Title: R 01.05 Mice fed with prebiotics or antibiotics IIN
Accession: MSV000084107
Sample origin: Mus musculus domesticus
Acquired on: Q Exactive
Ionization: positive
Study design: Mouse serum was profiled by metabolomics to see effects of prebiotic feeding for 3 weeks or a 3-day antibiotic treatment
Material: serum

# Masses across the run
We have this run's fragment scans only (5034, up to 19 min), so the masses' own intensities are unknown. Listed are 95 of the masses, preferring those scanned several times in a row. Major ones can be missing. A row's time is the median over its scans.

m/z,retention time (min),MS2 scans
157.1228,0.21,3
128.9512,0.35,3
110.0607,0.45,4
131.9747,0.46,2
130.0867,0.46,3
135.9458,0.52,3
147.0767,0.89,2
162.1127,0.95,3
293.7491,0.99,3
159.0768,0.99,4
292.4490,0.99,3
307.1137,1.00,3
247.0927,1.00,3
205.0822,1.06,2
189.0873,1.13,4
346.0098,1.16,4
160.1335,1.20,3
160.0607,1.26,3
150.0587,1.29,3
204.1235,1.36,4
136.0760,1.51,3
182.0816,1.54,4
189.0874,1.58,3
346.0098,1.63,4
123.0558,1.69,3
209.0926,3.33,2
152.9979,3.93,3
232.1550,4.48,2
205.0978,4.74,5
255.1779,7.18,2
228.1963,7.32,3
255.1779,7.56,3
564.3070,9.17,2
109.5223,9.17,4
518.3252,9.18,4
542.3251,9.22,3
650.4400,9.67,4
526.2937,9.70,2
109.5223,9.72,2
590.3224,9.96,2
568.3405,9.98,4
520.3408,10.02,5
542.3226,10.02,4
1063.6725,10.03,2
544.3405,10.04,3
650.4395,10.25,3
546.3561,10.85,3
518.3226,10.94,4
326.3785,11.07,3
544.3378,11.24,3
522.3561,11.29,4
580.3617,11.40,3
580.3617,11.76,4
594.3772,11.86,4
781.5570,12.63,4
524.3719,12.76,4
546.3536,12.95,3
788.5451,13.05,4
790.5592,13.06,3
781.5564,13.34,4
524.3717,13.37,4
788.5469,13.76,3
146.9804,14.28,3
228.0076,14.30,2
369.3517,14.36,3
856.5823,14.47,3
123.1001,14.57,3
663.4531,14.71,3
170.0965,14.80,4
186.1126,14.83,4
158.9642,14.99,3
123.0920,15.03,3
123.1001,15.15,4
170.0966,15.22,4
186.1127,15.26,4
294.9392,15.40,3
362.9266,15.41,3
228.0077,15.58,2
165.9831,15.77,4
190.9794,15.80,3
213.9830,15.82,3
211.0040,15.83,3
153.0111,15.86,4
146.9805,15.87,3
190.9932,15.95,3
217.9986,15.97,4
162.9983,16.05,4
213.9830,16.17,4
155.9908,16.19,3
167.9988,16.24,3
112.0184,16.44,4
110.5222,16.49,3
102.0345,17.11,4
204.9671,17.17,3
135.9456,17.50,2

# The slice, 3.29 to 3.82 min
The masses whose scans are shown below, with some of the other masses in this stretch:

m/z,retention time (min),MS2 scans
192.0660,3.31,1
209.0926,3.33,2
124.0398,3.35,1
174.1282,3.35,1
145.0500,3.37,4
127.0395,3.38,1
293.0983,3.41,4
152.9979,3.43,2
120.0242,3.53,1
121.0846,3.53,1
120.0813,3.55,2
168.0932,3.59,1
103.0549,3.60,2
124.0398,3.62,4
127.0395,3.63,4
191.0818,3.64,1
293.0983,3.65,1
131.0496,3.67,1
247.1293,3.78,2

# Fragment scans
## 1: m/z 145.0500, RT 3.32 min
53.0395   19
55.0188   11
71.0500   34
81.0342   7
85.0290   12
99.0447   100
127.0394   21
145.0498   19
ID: Ion formula C6H9O4+; adduct and structure open.
Fragment ions:
145.0498: C6H9O4+ precursor
127.0394: C6H7O3+ (loss of H2O)
99.0447: C5H7O2+ (loss of CH2O2)
85.0290: C4H5O2+ (loss of C2H4O2)
81.0342: C5H5O+ (loss of CH2O2 + H2O)
71.0500: C4H7O+ (loss of C2H2O3)
55.0188: C3H3O+ (loss of C3H6O3)
53.0395: C4H5+ (loss of C2H4O4)

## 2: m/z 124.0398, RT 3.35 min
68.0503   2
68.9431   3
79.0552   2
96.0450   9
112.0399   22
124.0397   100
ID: Ion formula C6H6NO2+; adduct and structure open.
Candidates for C6H5NO2 [M+H]+, with the chance of each:
0.07 5-hydroxypyridine-2-carbaldehyde, O=Cc1ccc(O)cn1
0.04 3-hydroxypyridine-2-carbaldehyde, O=Cc1ncccc1O
0.04 4-oxo-1H-pyridine-2-carbaldehyde, O=Cc1cc(=O)cc[nH]1
0.04 [1,3]dioxolo[4,5-b]pyridine, c1cnc2c(c1)OCO2
0.81 other
Fragment ions:
124.0397: C6H6NO2+ precursor
96.0450: C5H6NO+ (loss of CO)
68.0503: C4H6N+ (loss of C2O2)

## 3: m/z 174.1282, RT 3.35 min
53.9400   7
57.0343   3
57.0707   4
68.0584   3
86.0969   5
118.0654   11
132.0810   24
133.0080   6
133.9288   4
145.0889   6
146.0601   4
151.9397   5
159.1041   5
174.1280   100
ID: Ion formula C12H16N+; adduct and structure open.
Candidates for C12H15N [M+H]+, with the chance of each:
0.08 3-(2-methylpropyl)-1H-indole, CC(C)Cc1c[nH]c2ccccc12
0.05 3-butyl-1H-indole, CCCCc1c[nH]c2ccccc12
0.04 2,2,4-Trimethyl-1,2-dihydroquinoline, CC1=CC(C)(C)Nc2ccccc21
0.83 other
Fragment ions:
174.1280: C12H16N+ precursor
145.0889: C10H11N+•
132.0810: C9H10N+ (loss of C3H6)
118.0654: C8H8N+ (loss of C4H8)
86.0969: C5H12N+ (loss of C7H4)
57.0707: C4H9+

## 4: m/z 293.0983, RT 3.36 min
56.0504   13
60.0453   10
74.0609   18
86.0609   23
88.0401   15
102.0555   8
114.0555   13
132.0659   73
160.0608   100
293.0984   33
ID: Neutral formula C10H16N2O8 ([M+H]+); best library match EDTA, SMILES O=C(O)CN(CCN(CC(=O)O)CC(=O)O)CC(=O)O.
Fragment ions:
293.0984: C10H17N2O8+ precursor
160.0608: C6H10NO4+ from *CCN(CC(=O)O)CC(=O)O
132.0659: C5H10NO3+
114.0555: C5H8NO2+
102.0555: C4H8NO2+
88.0401: C3H6NO2+
86.0609: C4H8NO+
74.0609: C3H8NO+
60.0453: C2H6NO+
56.0504: C3H6N+

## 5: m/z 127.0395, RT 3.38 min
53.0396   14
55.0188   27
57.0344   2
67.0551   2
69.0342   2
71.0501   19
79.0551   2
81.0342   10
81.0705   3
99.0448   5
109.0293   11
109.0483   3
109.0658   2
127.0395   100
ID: Ion formula C6H7O3+; adduct and structure open. Likely class: Pyrans.
Fragment ions:
127.0395: C6H7O3+ precursor
109.0293: C6H5O2+ (loss of H2O)
99.0448: C5H7O2+ (loss of CO)
81.0342: C5H5O+ (loss of CH2O2)
71.0501: C4H7O+ (loss of C2O2)
69.0342: C4H5O+ (loss of C2H2O2)
57.0344: C3H5O+ (loss of C3H2O2)
55.0188: C3H3O+ (loss of C3H4O2)
53.0396: C4H5+ (loss of C2H2O3)

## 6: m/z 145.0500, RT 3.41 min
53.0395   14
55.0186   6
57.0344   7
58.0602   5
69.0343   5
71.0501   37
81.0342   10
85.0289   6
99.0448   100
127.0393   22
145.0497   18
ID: Ion formula C6H9O4+; adduct and structure open.
Fragment ions:
145.0497: C6H9O4+ precursor
127.0393: C6H7O3+ (loss of H2O)
99.0448: C5H7O2+ (loss of CH2O2)
85.0289: C4H5O2+ (loss of C2H4O2)
81.0342: C5H5O+ (loss of CH2O2 + H2O)
71.0501: C4H7O+ (loss of C2H2O3)
69.0343: C4H5O+ (loss of C2H4O3)
57.0344: C3H5O+ (loss of C3H4O3)
55.0186: C3H3O+ (loss of C3H6O3)
53.0395: C4H5+ (loss of C2H4O4)

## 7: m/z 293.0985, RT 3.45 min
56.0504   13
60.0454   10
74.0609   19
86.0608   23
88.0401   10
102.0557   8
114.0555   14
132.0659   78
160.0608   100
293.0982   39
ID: [M+H]+, C10H16N2O8, O=C(O)CN(CCN(CC(=O)O)CC(=O)O)CC(=O)O, EDTA [level 2]. (Organic acids and derivatives > Carboxylic acids and derivatives).
Fragment ions:
293.0982: C10H17N2O8+ precursor
160.0608: C6H10NO4+ from *CCN(CC(=O)O)CC(=O)O
132.0659: C5H10NO3+
114.0555: C5H8NO2+
102.0557: C4H8NO2+
88.0401: C3H6NO2+
86.0608: C4H8NO+
74.0609: C3H8NO+
60.0454: C2H6NO+
56.0504: C3H6N+

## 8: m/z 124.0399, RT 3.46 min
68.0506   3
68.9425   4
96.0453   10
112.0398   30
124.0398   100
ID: Ion formula C6H6NO2+; adduct and structure open.
Candidates for C6H5NO2 [M+H]+, with the chance of each:
0.07 5-hydroxypyridine-2-carbaldehyde, O=Cc1ccc(O)cn1
0.04 3-hydroxypyridine-2-carbaldehyde, O=Cc1ncccc1O
0.04 4-oxo-1H-pyridine-2-carbaldehyde, O=Cc1cc(=O)cc[nH]1
0.04 [1,3]dioxolo[4,5-b]pyridine, c1cnc2c(c1)OCO2
0.81 other
Fragment ions:
124.0398: C6H6NO2+ precursor
96.0453: C5H6NO+ (loss of CO)
68.0506: C4H6N+ (loss of C2O2)

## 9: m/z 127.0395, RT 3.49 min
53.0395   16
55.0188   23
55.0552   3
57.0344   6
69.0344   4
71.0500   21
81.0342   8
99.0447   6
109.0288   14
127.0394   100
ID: Ion formula C6H7O3+; adduct and structure open.
Fragment ions:
127.0394: C6H7O3+ precursor
109.0288: C6H5O2+ (loss of H2O)
99.0447: C5H7O2+ (loss of CO)
81.0342: C5H5O+ (loss of CH2O2)
71.0500: C4H7O+ (loss of C2O2)
69.0344: C4H5O+ (loss of C2H2O2)
57.0344: C3H5O+ (loss of C3H2O2)
55.0552: C4H7+ (loss of C2O3)
55.0188: C3H3O+ (loss of C3H4O2)
53.0395: C4H5+ (loss of C2H2O3)

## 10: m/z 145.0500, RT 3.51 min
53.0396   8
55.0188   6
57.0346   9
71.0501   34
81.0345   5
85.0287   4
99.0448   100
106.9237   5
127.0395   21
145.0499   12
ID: Ion formula C6H9O4+; adduct and structure open.
Fragment ions:
145.0499: C6H9O4+ precursor
127.0395: C6H7O3+ (loss of H2O)
99.0448: C5H7O2+ (loss of CH2O2)
85.0287: C4H5O2+ (loss of C2H4O2)
81.0345: C5H5O+ (loss of CH2O2 + H2O)
71.0501: C4H7O+ (loss of C2H2O3)
57.0346: C3H5O+ (loss of C3H4O3)
55.0188: C3H3O+ (loss of C3H6O3)
53.0396: C4H5+ (loss of C2H4O4)

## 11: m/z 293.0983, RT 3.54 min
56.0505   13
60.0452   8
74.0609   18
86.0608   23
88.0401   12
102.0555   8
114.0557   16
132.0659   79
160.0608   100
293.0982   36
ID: Neutral formula C10H16N2O8 ([M+H]+); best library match EDTA, SMILES O=C(O)CN(CCN(CC(=O)O)CC(=O)O)CC(=O)O.
Fragment ions:
293.0982: C10H17N2O8+ precursor
160.0608: C6H10NO4+ from *CCN(CC(=O)O)CC(=O)O
132.0659: C5H10NO3+
114.0557: C5H8NO2+
102.0555: C4H8NO2+
88.0401: C3H6NO2+
86.0608: C4H8NO+
74.0609: C3H8NO+
60.0452: C2H6NO+
56.0505: C3H6N+

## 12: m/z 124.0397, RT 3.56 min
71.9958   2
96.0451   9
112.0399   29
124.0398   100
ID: Likely formula C6H5NO2 ([M+H]+, ion C6H6NO2+).
Candidates for C6H5NO2 [M+H]+, with the chance of each:
0.12 4-oxo-3H-pyridine-2-carbaldehyde, O=CC1=NC=CC(=O)C1
0.05 Isonicotinic acid, O=C(O)c1ccncc1
0.04 4-oxopyridine-1-carbaldehyde, O=Cn1ccc(=O)cc1
0.79 other
Fragment ions:
124.0398: C6H6NO2+ precursor
96.0451: C5H6NO+ (loss of CO)

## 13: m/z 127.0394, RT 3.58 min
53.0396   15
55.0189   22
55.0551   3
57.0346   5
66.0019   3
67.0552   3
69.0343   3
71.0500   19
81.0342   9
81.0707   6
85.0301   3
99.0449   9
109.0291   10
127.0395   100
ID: Ion formula C6H7O3+; adduct and structure open. Likely class: Pyrans.
Fragment ions:
127.0395: C6H7O3+ precursor
109.0291: C6H5O2+ (loss of H2O)
99.0449: C5H7O2+ (loss of CO)
81.0342: C5H5O+ (loss of CH2O2)
71.0500: C4H7O+ (loss of C2O2)
69.0343: C4H5O+ (loss of C2H2O2)
57.0346: C3H5O+ (loss of C3H2O2)
55.0551: C4H7+ (loss of C2O3)
55.0189: C3H3O+ (loss of C3H4O2)
53.0396: C4H5+ (loss of C2H2O3)

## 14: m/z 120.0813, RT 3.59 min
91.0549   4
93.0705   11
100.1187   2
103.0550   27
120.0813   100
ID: Ion formula C8H10N+; adduct and structure open.
Fragment ions:
120.0813: C8H10N+ precursor
103.0550: C8H7+ (loss of NH3)
93.0705: C7H9+ (loss of HCN)
91.0549: C7H7+ (loss of CH3N)

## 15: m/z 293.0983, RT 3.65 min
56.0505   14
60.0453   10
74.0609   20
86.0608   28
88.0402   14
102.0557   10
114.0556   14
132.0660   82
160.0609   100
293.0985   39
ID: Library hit: EDTA; C10H16N2O8; [M+H]+; O=C(O)CN(CCN(CC(=O)O)CC(=O)O)CC(=O)O. (Organic acids and derivatives / Carboxylic acids and derivatives).
Fragment ions:
293.0985: C10H17N2O8+ precursor
160.0609: C6H10NO4+ from *CCN(CC(=O)O)CC(=O)O
132.0660: C5H10NO3+
114.0556: C5H8NO2+
102.0557: C4H8NO2+
88.0402: C3H6NO2+
86.0608: C4H8NO+
74.0609: C3H8NO+
60.0453: C2H6NO+
56.0505: C3H6N+

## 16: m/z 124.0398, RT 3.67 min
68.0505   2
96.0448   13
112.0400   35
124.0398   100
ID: Ion formula C6H6NO2+; adduct and structure open.
Candidates for C6H5NO2 [M+H]+, with the chance of each:
0.07 5-hydroxypyridine-2-carbaldehyde, O=Cc1ccc(O)cn1
0.04 3-hydroxypyridine-2-carbaldehyde, O=Cc1ncccc1O
0.04 4-oxo-1H-pyridine-2-carbaldehyde, O=Cc1cc(=O)cc[nH]1
0.04 [1,3]dioxolo[4,5-b]pyridine, c1cnc2c(c1)OCO2
0.81 other
Fragment ions:
124.0398: C6H6NO2+ precursor
96.0448: C5H6NO+ (loss of CO)
68.0505: C4H6N+ (loss of C2O2)

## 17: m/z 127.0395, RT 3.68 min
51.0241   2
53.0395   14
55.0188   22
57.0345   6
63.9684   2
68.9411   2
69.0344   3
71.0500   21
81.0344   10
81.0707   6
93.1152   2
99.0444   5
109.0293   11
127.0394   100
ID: Ion formula C6H7O3+; adduct and structure open. Likely class: Pyrans.
Fragment ions:
127.0394: C6H7O3+ precursor
109.0293: C6H5O2+ (loss of H2O)
99.0444: C5H7O2+ (loss of CO)
81.0344: C5H5O+ (loss of CH2O2)
71.0500: C4H7O+ (loss of C2O2)
69.0344: C4H5O+ (loss of C2H2O2)
57.0345: C3H5O+ (loss of C3H2O2)
55.0188: C3H3O+ (loss of C3H4O2)
53.0395: C4H5+ (loss of C2H2O3)
51.0241: C4H3+ (loss of C2H4O3)

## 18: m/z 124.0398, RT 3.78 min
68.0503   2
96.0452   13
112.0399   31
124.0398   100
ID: Ion formula C6H6NO2+; adduct and structure open.
Candidates for C6H5NO2 [M+H]+, with the chance of each:
0.07 5-hydroxypyridine-2-carbaldehyde, O=Cc1ccc(O)cn1
0.04 3-hydroxypyridine-2-carbaldehyde, O=Cc1ncccc1O
0.04 4-oxo-1H-pyridine-2-carbaldehyde, O=Cc1cc(=O)cc[nH]1
0.04 [1,3]dioxolo[4,5-b]pyridine, c1cnc2c(c1)OCO2
0.81 other
Fragment ions:
124.0398: C6H6NO2+ precursor
96.0452: C5H6NO+ (loss of CO)
68.0503: C4H6N+ (loss of C2O2)

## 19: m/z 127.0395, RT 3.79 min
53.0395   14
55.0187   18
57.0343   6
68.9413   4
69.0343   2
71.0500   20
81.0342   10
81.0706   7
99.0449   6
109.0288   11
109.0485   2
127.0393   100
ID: Ion formula C6H7O3+; adduct and structure open. Likely class: Pyrans.
Fragment ions:
127.0393: C6H7O3+ precursor
109.0288: C6H5O2+ (loss of H2O)
99.0449: C5H7O2+ (loss of CO)
81.0342: C5H5O+ (loss of CH2O2)
71.0500: C4H7O+ (loss of C2O2)
69.0343: C4H5O+ (loss of C2H2O2)
57.0343: C3H5O+ (loss of C3H2O2)
55.0187: C3H3O+ (loss of C3H4O2)
53.0395: C4H5+ (loss of C2H2O3)

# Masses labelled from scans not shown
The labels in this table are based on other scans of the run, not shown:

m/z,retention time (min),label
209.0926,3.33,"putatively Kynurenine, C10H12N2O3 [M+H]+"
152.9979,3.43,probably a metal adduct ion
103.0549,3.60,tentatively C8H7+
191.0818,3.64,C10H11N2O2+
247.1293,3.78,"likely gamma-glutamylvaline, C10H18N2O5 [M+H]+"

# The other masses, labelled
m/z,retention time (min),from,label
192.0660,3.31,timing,probably [M+H-NH3]+ of the molecule that gives 209.0926 (putatively Kynurenine)
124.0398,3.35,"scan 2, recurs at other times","C6H6NO2+ (perhaps background, or a peak's tail)"
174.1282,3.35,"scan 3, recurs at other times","C12H16N+ (perhaps background, or a peak's tail)"
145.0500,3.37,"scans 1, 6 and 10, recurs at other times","C6H9O4+ (perhaps background, or a peak's tail)"
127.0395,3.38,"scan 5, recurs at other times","C6H7O3+ (perhaps background, or a peak's tail)"
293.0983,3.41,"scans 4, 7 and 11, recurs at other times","putatively EDTA, C10H16N2O8 [M+H]+, usually a lab contaminant (perhaps background, or a peak's tail)"
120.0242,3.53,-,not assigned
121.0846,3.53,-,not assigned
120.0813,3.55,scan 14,C8H10N+
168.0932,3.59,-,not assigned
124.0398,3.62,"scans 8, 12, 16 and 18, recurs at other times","probably C6H5NO2 [M+H]+ (perhaps background, or a peak's tail)"
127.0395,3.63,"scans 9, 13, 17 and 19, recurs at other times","C6H7O3+ (perhaps background, or a peak's tail)"
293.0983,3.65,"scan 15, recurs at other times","putatively EDTA, C10H16N2O8 [M+H]+, usually a lab contaminant (perhaps background, or a peak's tail)"
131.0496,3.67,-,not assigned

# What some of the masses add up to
- At 3.33 min, 2 masses probably come from one molecule, putatively Kynurenine (C10H12N2O3): 209.0926 [M+H]+ and 192.0660 [M+H-NH3]+.